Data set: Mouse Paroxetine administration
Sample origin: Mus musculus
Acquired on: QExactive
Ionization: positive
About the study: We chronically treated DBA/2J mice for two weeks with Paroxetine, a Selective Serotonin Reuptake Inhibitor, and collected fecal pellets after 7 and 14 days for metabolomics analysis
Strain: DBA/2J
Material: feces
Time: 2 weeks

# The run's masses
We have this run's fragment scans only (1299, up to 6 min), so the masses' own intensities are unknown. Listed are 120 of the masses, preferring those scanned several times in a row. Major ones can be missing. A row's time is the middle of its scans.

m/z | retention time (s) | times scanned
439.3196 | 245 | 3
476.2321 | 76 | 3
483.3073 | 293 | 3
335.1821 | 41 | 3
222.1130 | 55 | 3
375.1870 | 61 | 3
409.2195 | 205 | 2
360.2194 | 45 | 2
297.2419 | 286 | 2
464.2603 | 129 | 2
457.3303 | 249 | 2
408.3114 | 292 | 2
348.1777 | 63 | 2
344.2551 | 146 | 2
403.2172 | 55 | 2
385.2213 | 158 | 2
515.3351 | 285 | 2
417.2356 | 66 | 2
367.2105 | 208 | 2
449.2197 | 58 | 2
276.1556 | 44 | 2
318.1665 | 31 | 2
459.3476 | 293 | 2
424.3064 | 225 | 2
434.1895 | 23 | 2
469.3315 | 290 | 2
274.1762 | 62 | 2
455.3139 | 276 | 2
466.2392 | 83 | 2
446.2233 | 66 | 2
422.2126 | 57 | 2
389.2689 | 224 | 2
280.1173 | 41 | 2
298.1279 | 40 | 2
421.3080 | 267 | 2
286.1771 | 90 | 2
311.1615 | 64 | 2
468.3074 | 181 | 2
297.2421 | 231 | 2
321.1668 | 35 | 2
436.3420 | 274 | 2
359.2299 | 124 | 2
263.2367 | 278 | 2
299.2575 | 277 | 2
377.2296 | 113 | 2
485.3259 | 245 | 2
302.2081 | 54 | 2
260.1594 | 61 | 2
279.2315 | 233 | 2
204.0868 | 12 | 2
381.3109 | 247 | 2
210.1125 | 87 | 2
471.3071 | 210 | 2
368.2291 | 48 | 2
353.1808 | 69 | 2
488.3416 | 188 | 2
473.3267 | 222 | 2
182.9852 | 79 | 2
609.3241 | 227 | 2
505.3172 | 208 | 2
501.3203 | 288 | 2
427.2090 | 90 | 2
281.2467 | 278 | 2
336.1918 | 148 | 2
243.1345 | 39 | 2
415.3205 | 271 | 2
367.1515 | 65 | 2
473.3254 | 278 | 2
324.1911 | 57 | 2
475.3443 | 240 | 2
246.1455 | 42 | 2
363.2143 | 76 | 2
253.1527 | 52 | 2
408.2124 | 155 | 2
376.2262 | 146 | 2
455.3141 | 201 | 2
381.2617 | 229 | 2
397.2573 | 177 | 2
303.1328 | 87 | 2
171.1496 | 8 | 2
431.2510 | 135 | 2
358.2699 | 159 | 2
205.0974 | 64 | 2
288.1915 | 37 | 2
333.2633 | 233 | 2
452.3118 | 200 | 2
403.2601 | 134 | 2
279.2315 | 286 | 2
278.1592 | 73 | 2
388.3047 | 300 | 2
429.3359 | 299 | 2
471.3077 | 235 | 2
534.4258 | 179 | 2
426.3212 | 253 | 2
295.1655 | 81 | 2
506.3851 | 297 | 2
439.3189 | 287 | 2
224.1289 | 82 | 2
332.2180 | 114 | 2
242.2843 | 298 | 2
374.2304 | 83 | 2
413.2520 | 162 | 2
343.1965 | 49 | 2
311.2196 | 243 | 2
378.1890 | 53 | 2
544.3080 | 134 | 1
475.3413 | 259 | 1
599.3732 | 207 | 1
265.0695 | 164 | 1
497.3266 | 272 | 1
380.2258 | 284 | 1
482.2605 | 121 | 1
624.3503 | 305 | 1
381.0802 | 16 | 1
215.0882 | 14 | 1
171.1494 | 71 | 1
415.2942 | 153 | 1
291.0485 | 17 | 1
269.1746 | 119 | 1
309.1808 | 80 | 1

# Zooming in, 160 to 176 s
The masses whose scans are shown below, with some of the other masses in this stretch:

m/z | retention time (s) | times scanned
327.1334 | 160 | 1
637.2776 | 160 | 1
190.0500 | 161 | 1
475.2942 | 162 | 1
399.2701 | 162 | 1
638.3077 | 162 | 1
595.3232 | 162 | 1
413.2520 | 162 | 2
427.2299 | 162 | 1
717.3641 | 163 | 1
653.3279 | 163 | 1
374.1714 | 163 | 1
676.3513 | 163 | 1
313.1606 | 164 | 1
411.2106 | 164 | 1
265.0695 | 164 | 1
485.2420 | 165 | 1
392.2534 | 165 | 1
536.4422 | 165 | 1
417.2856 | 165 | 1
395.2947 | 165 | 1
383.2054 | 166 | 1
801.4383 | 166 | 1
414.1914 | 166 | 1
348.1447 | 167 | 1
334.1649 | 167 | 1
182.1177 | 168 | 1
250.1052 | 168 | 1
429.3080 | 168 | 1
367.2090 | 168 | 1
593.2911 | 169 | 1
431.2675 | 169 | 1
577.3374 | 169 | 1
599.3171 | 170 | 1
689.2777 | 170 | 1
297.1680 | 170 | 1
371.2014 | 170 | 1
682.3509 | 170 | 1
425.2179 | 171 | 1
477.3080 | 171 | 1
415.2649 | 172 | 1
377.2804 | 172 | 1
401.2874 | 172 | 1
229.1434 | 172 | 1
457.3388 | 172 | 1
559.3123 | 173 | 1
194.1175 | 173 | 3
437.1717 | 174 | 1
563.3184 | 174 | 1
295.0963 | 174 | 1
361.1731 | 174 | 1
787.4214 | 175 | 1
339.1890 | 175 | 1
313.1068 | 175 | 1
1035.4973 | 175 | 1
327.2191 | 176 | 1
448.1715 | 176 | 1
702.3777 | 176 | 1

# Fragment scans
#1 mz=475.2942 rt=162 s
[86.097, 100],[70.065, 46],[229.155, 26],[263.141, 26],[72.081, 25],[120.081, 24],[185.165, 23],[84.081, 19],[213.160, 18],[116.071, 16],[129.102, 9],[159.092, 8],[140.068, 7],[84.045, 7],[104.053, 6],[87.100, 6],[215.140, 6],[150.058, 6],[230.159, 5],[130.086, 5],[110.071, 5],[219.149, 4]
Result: Small ions: 159.092 C10H11N2+, 116.071 C5H10NO2+, 86.097 C5H12N+, 84.081 C5H10N+, 84.045 C4H6NO+, 72.081 C4H10N+, 70.065 C4H8N+. Possible markers: 86.097 (leucine or isoleucine immonium), 84.081 (lysine or pipecolate immonium), 70.065 (proline immonium). No confident formula. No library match.

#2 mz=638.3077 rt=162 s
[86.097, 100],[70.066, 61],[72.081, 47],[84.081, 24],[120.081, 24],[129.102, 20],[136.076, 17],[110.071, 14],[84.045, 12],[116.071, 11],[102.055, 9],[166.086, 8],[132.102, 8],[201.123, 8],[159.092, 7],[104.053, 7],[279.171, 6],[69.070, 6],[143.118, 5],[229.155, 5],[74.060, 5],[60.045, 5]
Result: Small ions: 159.092 C10H11N2+, 116.071 C5H10NO2+, 102.055 C4H8NO2+, 86.097 C5H12N+, 84.081 C5H10N+, 84.045 C4H6NO+, 72.081 C4H10N+, 70.066 C4H8N+, 69.070 C5H9+. Possible markers: 86.097 (leucine or isoleucine immonium), 84.081 (lysine or pipecolate immonium), 70.066 (proline immonium). No confident formula. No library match.

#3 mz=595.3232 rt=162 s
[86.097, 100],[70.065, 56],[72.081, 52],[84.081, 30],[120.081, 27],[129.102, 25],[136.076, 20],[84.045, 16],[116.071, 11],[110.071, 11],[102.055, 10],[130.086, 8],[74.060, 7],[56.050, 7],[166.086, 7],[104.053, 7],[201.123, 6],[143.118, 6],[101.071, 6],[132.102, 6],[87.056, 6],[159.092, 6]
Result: Small ions: 159.092 C10H11N2+, 116.071 C5H10NO2+, 102.055 C4H8NO2+, 101.071 C4H9N2O+, 87.056 C3H7N2O+, 86.097 C5H12N+, 84.081 C5H10N+, 84.045 C4H6NO+, 74.060 C3H8NO+, 72.081 C4H10N+, 70.065 C4H8N+, 56.050 C3H6N+. Possible markers: 86.097 (leucine or isoleucine immonium), 84.081 (lysine or pipecolate immonium), 84.045 (glutamate or glutamine fragment). Ranked ion formulas (unconfirmed): C30H47N2O10+ 0.09. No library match.

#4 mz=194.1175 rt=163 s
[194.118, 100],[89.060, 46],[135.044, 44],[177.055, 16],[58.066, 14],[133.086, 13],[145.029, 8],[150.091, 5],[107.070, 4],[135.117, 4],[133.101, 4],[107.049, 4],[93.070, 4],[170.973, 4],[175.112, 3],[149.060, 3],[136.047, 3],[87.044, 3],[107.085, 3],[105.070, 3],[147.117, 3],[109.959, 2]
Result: The ion is C11H16NO2+. (p = 1.00).
Possible structures for C11H16NO2 [M]+ (probability):
(4-carboxyphenyl)methyl-trimethylazanium, C[N+](C)(C)Cc1ccc(C(=O)O)cc1, p=0.15
not listed, p=0.85
Peak formulas, by exact mass:
194.118 = C11H16NO2+ (precursor)
150.091 = C9H12NO+ loss of C2H4O
149.060 = C9H9O2+ loss of C2H7N
135.117 = C10H15+ loss of CHNO2
135.044 = C8H7O2+ loss of C3H9N
133.101 = C10H13+ loss of CH3NO2
107.085 = C8H11+ loss of C3H5NO2
107.049 = C7H7O+ loss of C4H9NO
105.070 = C8H9+ loss of C3H7NO2
93.070 = C7H9+
87.044 = C4H7O2+
58.066 = C3H8N+

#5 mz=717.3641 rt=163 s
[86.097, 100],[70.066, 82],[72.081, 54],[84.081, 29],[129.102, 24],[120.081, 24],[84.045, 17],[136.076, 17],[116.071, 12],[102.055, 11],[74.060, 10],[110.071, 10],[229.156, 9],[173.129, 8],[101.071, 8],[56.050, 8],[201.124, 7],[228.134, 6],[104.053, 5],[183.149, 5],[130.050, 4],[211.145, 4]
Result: Small ions: 116.071 C5H10NO2+, 102.055 C4H8NO2+, 101.071 C4H9N2O+, 86.097 C5H12N+, 84.081 C5H10N+, 84.045 C4H6NO+, 74.060 C3H8NO+, 72.081 C4H10N+, 70.066 C4H8N+, 56.050 C3H6N+. Possible markers: 86.097 (leucine or isoleucine immonium), 84.081 (lysine or pipecolate immonium), 84.045 (glutamate or glutamine fragment). Ranked ion formulas (unconfirmed): C30H57N2O17+ 0.16. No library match.

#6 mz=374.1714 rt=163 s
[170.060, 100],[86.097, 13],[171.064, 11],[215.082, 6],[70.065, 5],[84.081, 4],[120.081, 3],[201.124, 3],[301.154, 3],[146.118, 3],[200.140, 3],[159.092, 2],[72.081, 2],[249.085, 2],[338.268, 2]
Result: C19H24N3O5+; most likely C19H23N3O5 as [M+H]+. No structure assigned. (p = 0.71).
Peak formulas, by exact mass:
215.082 = C12H11N2O2+
170.060 = C11H8NO+
86.097 = C5H12N+
70.065 = C4H8N+

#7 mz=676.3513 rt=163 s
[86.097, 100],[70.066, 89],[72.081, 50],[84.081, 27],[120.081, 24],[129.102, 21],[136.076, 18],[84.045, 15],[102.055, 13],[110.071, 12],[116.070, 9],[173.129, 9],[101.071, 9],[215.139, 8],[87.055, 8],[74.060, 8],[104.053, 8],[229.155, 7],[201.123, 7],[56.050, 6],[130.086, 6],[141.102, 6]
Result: Small ions: 116.070 C5H10NO2+, 102.055 C4H8NO2+, 101.071 C4H9N2O+, 87.055 C3H7N2O+, 86.097 C5H12N+, 84.081 C5H10N+, 84.045 C4H6NO+, 74.060 C3H8NO+, 72.081 C4H10N+, 70.066 C4H8N+, 56.050 C3H6N+. Possible markers: 86.097 (leucine or isoleucine immonium), 84.081 (lysine or pipecolate immonium), 70.066 (proline immonium). No confident formula. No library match.

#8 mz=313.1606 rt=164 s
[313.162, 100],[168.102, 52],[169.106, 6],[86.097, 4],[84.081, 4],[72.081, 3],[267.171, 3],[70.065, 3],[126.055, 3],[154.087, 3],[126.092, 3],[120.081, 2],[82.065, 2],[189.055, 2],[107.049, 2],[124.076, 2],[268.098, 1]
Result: Small ions: 154.087 C8H12NO2+, 86.097 C5H12N+, 84.081 C5H10N+, 72.081 C4H10N+, 70.065 C4H8N+. No confident formula. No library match.

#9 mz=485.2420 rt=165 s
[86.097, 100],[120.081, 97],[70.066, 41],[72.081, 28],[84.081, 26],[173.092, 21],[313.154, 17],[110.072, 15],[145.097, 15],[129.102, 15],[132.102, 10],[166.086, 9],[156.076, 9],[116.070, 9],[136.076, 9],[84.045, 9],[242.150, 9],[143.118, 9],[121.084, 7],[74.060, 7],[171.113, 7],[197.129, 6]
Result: Ion formula probably C22H37N4O6S+. This ion alone may not settle the call. (p = 0.69).
Peak formulas, by exact mass:
313.154 = C10H25N4O5S+
242.150 = C11H20N3O3+
197.129 = C10H17N2O2+
173.092 = C7H13N2O3+
171.113 = C8H15N2O2+
166.086 = C9H12NO2+
156.076 = C6H10N3O2+
145.097 = C6H13N2O2+
143.118 = C7H15N2O+
136.076 = C8H10NO+
132.102 = C6H14NO2+
116.070 = C5H10NO2+
110.072 = C5H8N3+
86.097 = C5H12N+
84.081 = C5H10N+
84.045 = C4H6NO+
74.060 = C3H8NO+
72.081 = C4H10N+
70.066 = C4H8N+

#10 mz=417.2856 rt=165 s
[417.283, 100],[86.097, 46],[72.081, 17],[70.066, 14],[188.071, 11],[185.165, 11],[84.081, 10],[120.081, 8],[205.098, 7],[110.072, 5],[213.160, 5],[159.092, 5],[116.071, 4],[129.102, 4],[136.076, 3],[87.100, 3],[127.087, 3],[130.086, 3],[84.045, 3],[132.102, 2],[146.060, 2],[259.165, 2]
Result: Small ions: 116.071 C5H10NO2+, 86.097 C5H12N+, 84.081 C5H10N+, 84.045 C4H6NO+, 72.081 C4H10N+, 70.066 C4H8N+. Possible markers: 86.097 (leucine or isoleucine immonium), 84.081 (lysine or pipecolate immonium), 70.066 (proline immonium). Ranked ion formulas (unconfirmed): C23H37N4O3+ 0.16. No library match.

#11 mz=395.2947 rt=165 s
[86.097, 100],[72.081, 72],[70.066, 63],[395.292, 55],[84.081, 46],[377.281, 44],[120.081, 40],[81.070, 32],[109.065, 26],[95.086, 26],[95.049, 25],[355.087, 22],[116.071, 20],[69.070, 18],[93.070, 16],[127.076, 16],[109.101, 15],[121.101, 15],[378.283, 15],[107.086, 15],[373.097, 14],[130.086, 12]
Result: Small ions: 121.101 C9H13+, 116.071 C5H10NO2+, 109.101 C8H13+, 107.086 C8H11+, 95.086 C7H11+, 93.070 C7H9+, 86.097 C5H12N+, 84.081 C5H10N+, 81.070 C6H9+, 72.081 C4H10N+, 70.066 C4H8N+, 69.070 C5H9+. Possible markers: 86.097 (leucine or isoleucine immonium), 84.081 (lysine or pipecolate immonium), 70.066 (proline immonium). No confident formula. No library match.

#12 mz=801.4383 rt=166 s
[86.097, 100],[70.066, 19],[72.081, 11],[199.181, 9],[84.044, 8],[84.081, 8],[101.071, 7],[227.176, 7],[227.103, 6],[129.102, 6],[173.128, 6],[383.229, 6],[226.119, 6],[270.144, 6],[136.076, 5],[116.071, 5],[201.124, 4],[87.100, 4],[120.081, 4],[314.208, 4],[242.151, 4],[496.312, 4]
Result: Small ions: 101.071 C4H9N2O+, 86.097 C5H12N+, 84.081 C5H10N+, 84.044 C4H6NO+, 72.081 C4H10N+, 70.066 C4H8N+. Possible markers: 86.097 (leucine or isoleucine immonium), 70.066 (proline immonium). No confident formula. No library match.

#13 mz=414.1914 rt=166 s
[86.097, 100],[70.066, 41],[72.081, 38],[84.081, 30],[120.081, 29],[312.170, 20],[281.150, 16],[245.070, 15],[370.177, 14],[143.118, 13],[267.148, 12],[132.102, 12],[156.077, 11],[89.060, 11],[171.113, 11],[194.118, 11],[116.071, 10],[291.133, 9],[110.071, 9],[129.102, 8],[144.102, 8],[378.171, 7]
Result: Small ions: 116.071 C5H10NO2+, 89.060 C4H9O2+, 86.097 C5H12N+, 84.081 C5H10N+, 72.081 C4H10N+, 70.066 C4H8N+. Possible markers: 86.097 (leucine or isoleucine immonium), 84.081 (lysine or pipecolate immonium), 70.066 (proline immonium). No confident formula. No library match.

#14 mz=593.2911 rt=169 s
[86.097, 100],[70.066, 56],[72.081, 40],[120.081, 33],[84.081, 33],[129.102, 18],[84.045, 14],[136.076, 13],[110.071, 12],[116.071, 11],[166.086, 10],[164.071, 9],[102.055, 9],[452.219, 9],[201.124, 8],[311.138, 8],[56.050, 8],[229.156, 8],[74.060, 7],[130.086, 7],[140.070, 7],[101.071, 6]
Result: Small ions: 116.071 C5H10NO2+, 102.055 C4H8NO2+, 101.071 C4H9N2O+, 86.097 C5H12N+, 84.081 C5H10N+, 84.045 C4H6NO+, 74.060 C3H8NO+, 72.081 C4H10N+, 70.066 C4H8N+, 56.050 C3H6N+. Possible markers: 86.097 (leucine or isoleucine immonium), 84.081 (lysine or pipecolate immonium), 70.066 (proline immonium). No confident formula. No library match.

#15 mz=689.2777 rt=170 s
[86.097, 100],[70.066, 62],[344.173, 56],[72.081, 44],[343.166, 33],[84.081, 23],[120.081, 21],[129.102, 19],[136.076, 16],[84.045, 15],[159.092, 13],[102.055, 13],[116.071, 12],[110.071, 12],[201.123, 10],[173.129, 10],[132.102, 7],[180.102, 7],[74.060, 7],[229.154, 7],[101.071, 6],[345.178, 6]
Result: Small ions: 159.092 C10H11N2+, 116.071 C5H10NO2+, 102.055 C4H8NO2+, 101.071 C4H9N2O+, 86.097 C5H12N+, 84.081 C5H10N+, 84.045 C4H6NO+, 74.060 C3H8NO+, 72.081 C4H10N+, 70.066 C4H8N+. Possible markers: 86.097 (leucine or isoleucine immonium), 84.081 (lysine or pipecolate immonium), 84.045 (glutamate or glutamine fragment). No confident formula. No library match.

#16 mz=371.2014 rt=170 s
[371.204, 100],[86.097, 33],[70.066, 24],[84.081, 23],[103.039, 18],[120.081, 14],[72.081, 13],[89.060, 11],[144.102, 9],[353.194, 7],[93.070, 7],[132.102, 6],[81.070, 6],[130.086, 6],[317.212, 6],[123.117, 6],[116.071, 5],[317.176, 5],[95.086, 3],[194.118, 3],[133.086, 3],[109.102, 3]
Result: Small ions: 123.117 C9H15+, 116.071 C5H10NO2+, 109.102 C8H13+, 103.039 C4H7O3+, 95.086 C7H11+, 93.070 C7H9+, 89.060 C4H9O2+, 86.097 C5H12N+, 84.081 C5H10N+, 81.070 C6H9+, 72.081 C4H10N+, 70.066 C4H8N+. Possible markers: 89.060 (polyethylene glycol unit), 86.097 (leucine or isoleucine immonium), 84.081 (lysine or pipecolate immonium). Ranked ion formulas (unconfirmed): C14H31N2O9+ 0.38. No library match.

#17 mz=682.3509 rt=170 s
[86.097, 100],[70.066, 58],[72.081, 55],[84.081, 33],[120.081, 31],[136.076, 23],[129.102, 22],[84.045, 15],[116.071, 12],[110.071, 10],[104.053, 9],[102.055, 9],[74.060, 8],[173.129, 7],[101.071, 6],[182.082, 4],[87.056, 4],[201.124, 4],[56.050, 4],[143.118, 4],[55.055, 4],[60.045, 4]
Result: Small ions: 116.071 C5H10NO2+, 102.055 C4H8NO2+, 101.071 C4H9N2O+, 86.097 C5H12N+, 84.081 C5H10N+, 84.045 C4H6NO+, 74.060 C3H8NO+, 72.081 C4H10N+, 70.066 C4H8N+. Possible markers: 86.097 (leucine or isoleucine immonium), 84.081 (lysine or pipecolate immonium), 70.066 (proline immonium). No confident formula. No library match.

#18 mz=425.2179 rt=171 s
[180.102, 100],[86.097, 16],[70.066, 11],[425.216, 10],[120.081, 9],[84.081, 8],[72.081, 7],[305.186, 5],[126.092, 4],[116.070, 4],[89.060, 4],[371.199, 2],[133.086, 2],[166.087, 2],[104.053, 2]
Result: Small ions: 86.097 C5H12N+, 84.081 C5H10N+, 72.081 C4H10N+, 70.066 C4H8N+. Possible markers: 86.097 (leucine or isoleucine immonium). Ranked ion formulas (unconfirmed): C23H29N4O4+ 0.22. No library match.

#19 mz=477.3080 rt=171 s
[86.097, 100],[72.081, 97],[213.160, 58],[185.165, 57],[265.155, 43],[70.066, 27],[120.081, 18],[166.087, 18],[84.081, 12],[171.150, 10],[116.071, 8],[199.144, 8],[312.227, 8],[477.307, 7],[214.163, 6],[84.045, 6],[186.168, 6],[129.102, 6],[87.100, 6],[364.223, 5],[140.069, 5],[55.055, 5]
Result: C25H41N4O5+; most likely C25H40N4O5 as [M+H]+. No structure assigned. (p = 0.98).
Possible structures for C25H40N4O5 [M+H]+ (probability):
CCC(C)C(N)C(=O)NC(C(=O)NC(C(=O)NC(Cc1ccccc1)C(=O)O)C(C)C)C(C)C (in silico), p=0.19
CC(C)CC(N)C(=O)NC(C(=O)NC(C(=O)NC(Cc1ccccc1)C(=O)O)C(C)C)C(C)C (in silico), p=0.03
not listed, p=0.78
Peak formulas, by exact mass:
477.307 = C25H41N4O5+ (precursor)
364.223 = C19H30N3O4+
312.227 = C16H30N3O3+
265.155 = C14H21N2O3+
213.160 = C11H21N2O2+
199.144 = C10H19N2O2+
185.165 = C10H21N2O+
171.150 = C9H19N2O+
166.087 = C9H12NO2+
116.071 = C5H10NO2+
86.097 = C5H12N+
84.081 = C5H10N+
84.045 = C4H6NO+
72.081 = C4H10N+
70.066 = C4H8N+
55.055 = C4H7+

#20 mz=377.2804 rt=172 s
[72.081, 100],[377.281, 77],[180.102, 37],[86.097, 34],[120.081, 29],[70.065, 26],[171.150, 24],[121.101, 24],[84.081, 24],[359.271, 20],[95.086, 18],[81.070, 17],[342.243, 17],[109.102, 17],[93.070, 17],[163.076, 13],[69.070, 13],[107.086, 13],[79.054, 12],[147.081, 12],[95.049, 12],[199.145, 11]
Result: Ion formula probably C22H37N2O3+. This ion alone may not settle the call. (p = 0.62).
Peak formulas, by exact mass:
377.281 = C22H37N2O3+ (precursor)
359.271 = C22H35N2O2+ loss of H2O
342.243 = C22H32NO2+ loss of H2O + NH3
199.145 = C10H19N2O2+
180.102 = C10H14NO2+
171.150 = C9H19N2O+
163.076 = C10H11O2+
147.081 = C10H11O+
121.101 = C9H13+
109.102 = C8H13+
107.086 = C8H11+
95.086 = C7H11+
95.049 = C6H7O+
93.070 = C7H9+
86.097 = C5H12N+
84.081 = C5H10N+
81.070 = C6H9+
79.054 = C6H7+
72.081 = C4H10N+
70.065 = C4H8N+
69.070 = C5H9+

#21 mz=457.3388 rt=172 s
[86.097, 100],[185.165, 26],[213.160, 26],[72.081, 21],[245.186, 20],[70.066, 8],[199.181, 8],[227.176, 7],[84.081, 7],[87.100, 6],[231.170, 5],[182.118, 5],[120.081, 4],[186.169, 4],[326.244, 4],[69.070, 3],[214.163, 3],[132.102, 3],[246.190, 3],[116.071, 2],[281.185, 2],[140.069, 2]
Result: C23H45N4O5+; most likely C23H44N4O5 as [M+H]+. No structure assigned. (p = 1.00).
Peak formulas, by exact mass:
245.186 = C12H25N2O3+
231.170 = C11H23N2O3+
227.176 = C12H23N2O2+
213.160 = C11H21N2O2+
199.181 = C11H23N2O+
185.165 = C10H21N2O+
182.118 = C10H16NO2+
86.097 = C5H12N+
84.081 = C5H10N+
72.081 = C4H10N+
70.066 = C4H8N+

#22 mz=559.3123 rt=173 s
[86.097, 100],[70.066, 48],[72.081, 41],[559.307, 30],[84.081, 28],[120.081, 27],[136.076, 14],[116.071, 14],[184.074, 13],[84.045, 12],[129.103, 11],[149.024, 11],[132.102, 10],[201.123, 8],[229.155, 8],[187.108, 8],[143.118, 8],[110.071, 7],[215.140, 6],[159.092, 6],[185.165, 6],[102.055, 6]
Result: Small ions: 159.092 C10H11N2+, 116.071 C5H10NO2+, 102.055 C4H8NO2+, 86.097 C5H12N+, 84.081 C5H10N+, 84.045 C4H6NO+, 72.081 C4H10N+, 70.066 C4H8N+. Possible markers: 84.081 (lysine or pipecolate immonium), 70.066 (proline immonium). No confident formula. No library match.

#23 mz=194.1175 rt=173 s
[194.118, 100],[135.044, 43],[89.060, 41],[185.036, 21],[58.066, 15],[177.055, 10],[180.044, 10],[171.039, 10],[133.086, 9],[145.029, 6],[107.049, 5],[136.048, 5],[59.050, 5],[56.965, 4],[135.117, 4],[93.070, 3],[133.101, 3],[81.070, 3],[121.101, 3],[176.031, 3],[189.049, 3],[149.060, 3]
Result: The ion is C11H16NO2+. (p = 1.00).
Possible structures for C11H16NO2 [M]+ (probability):
(4-carboxyphenyl)methyl-trimethylazanium, C[N+](C)(C)Cc1ccc(C(=O)O)cc1, p=0.15
not listed, p=0.85
Peak formulas, by exact mass:
194.118 = C11H16NO2+ (precursor)
149.060 = C9H9O2+ loss of C2H7N
135.117 = C10H15+ loss of CHNO2
135.044 = C8H7O2+ loss of C3H9N
133.101 = C10H13+ loss of CH3NO2
121.101 = C9H13+ loss of C2H3NO2
107.049 = C7H7O+ loss of C4H9NO
93.070 = C7H9+
81.070 = C6H9+
59.050 = C3H7O+
58.066 = C3H8N+

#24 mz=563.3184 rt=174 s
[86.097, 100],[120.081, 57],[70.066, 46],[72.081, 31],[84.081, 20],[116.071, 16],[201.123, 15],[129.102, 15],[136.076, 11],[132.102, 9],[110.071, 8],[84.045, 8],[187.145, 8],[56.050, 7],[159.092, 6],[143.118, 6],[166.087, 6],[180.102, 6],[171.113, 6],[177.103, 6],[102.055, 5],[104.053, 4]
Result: Ion formula probably C27H43N6O7+. This ion alone may not settle the call. (p = 0.71).
Peak formulas, by exact mass:
201.123 = C9H17N2O3+
187.145 = C9H19N2O2+
180.102 = C10H14NO2+
177.103 = C10H13N2O+
171.113 = C8H15N2O2+
166.087 = C9H12NO2+
159.092 = C10H11N2+
143.118 = C7H15N2O+
136.076 = C8H10NO+
132.102 = C6H14NO2+
116.071 = C5H10NO2+
110.071 = C5H8N3+
102.055 = C4H8NO2+
86.097 = C5H12N+
84.081 = C5H10N+
84.045 = C4H6NO+
72.081 = C4H10N+
70.066 = C4H8N+
56.050 = C3H6N+

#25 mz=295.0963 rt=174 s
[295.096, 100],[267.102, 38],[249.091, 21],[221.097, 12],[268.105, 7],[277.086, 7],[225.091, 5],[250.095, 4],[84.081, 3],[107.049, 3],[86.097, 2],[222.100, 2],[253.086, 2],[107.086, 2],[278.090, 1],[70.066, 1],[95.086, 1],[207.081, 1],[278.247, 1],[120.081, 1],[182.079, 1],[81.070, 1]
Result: The ion is C18H15O4+. (p = 1.00).
Peak formulas, by exact mass:
295.096 = C18H15O4+ (precursor)
277.086 = C18H13O3+ loss of H2O
267.102 = C17H15O3+ loss of CO
253.086 = C16H13O3+ loss of C2H2O
249.091 = C17H13O2+ loss of CH2O2
225.091 = C15H13O2+ loss of C3H2O2
221.097 = C16H13O+ loss of C2H2O3
107.049 = C7H7O+

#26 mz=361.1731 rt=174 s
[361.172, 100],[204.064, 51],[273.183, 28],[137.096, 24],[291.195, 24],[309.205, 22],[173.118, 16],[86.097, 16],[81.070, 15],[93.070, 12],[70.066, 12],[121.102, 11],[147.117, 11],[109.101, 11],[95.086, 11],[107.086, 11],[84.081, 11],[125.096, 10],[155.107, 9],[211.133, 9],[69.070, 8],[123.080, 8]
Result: Small ions: 155.107 C9H15O2+, 147.117 C11H15+, 121.102 C9H13+, 109.101 C8H13+, 107.086 C8H11+, 95.086 C7H11+, 93.070 C7H9+, 86.097 C5H12N+, 84.081 C5H10N+, 81.070 C6H9+, 70.066 C4H8N+, 69.070 C5H9+. Possible markers: 86.097 (leucine or isoleucine immonium), 84.081 (lysine or pipecolate immonium), 70.066 (proline immonium). No confident formula. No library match.

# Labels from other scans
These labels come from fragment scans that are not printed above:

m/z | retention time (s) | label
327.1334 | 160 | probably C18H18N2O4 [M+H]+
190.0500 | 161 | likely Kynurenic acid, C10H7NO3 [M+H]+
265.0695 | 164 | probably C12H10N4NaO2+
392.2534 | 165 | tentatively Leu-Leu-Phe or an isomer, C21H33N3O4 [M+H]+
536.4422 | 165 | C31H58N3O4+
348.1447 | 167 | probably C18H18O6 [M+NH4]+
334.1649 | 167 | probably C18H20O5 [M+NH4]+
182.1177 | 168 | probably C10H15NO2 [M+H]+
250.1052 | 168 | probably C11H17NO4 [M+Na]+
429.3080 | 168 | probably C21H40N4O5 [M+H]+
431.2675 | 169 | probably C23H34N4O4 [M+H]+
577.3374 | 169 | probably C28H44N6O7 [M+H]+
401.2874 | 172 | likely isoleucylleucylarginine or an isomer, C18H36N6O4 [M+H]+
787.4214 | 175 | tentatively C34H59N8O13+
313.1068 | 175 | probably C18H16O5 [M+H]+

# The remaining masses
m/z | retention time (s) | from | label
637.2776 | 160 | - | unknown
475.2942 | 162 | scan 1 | unknown
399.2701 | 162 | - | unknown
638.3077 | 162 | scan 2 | unknown
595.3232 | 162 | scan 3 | unknown
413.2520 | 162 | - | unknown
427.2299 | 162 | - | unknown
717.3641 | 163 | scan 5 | unknown
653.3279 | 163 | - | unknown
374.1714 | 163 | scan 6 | probably C19H23N3O5 [M+H]+
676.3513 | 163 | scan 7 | unknown
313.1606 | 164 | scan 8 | unknown
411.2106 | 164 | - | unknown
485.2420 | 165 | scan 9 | tentatively C22H37N4O6S+
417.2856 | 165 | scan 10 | unknown
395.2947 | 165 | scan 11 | unknown
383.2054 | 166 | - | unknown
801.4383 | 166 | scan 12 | unknown
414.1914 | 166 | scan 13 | unknown
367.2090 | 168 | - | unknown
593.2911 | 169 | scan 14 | unknown
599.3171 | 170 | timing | probably [M+Na]+ of the molecule that gives 577.3374 (C28H44N6O7)
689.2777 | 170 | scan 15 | unknown
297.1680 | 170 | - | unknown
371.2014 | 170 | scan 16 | unknown
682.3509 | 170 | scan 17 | unknown
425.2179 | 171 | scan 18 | unknown
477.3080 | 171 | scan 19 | probably C25H40N4O5 [M+H]+
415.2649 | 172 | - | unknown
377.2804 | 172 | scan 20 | tentatively C22H37N2O3+
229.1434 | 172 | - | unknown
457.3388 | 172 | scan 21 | probably C23H44N4O5 [M+H]+
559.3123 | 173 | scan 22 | unknown
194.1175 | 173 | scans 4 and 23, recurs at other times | C11H16NO2+ (perhaps background, or a peak's tail)
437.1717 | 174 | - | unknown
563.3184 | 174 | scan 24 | tentatively C27H43N6O7+
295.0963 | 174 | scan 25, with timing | probably [M+H-H2O]+ of the molecule that gives 313.1068 (C18H16O5)
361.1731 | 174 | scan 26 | unknown
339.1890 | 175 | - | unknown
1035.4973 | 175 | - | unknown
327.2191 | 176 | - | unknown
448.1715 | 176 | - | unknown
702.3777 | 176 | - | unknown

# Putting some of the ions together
- At 169 s, 2 masses probably come from one molecule, C28H44N6O7: 577.3374 [M+H]+ and 599.3171 [M+Na]+.
- At 175 s, 2 masses probably come from one molecule, C18H16O5: 313.1068 [M+H]+ and 295.0963 [M+H-H2O]+.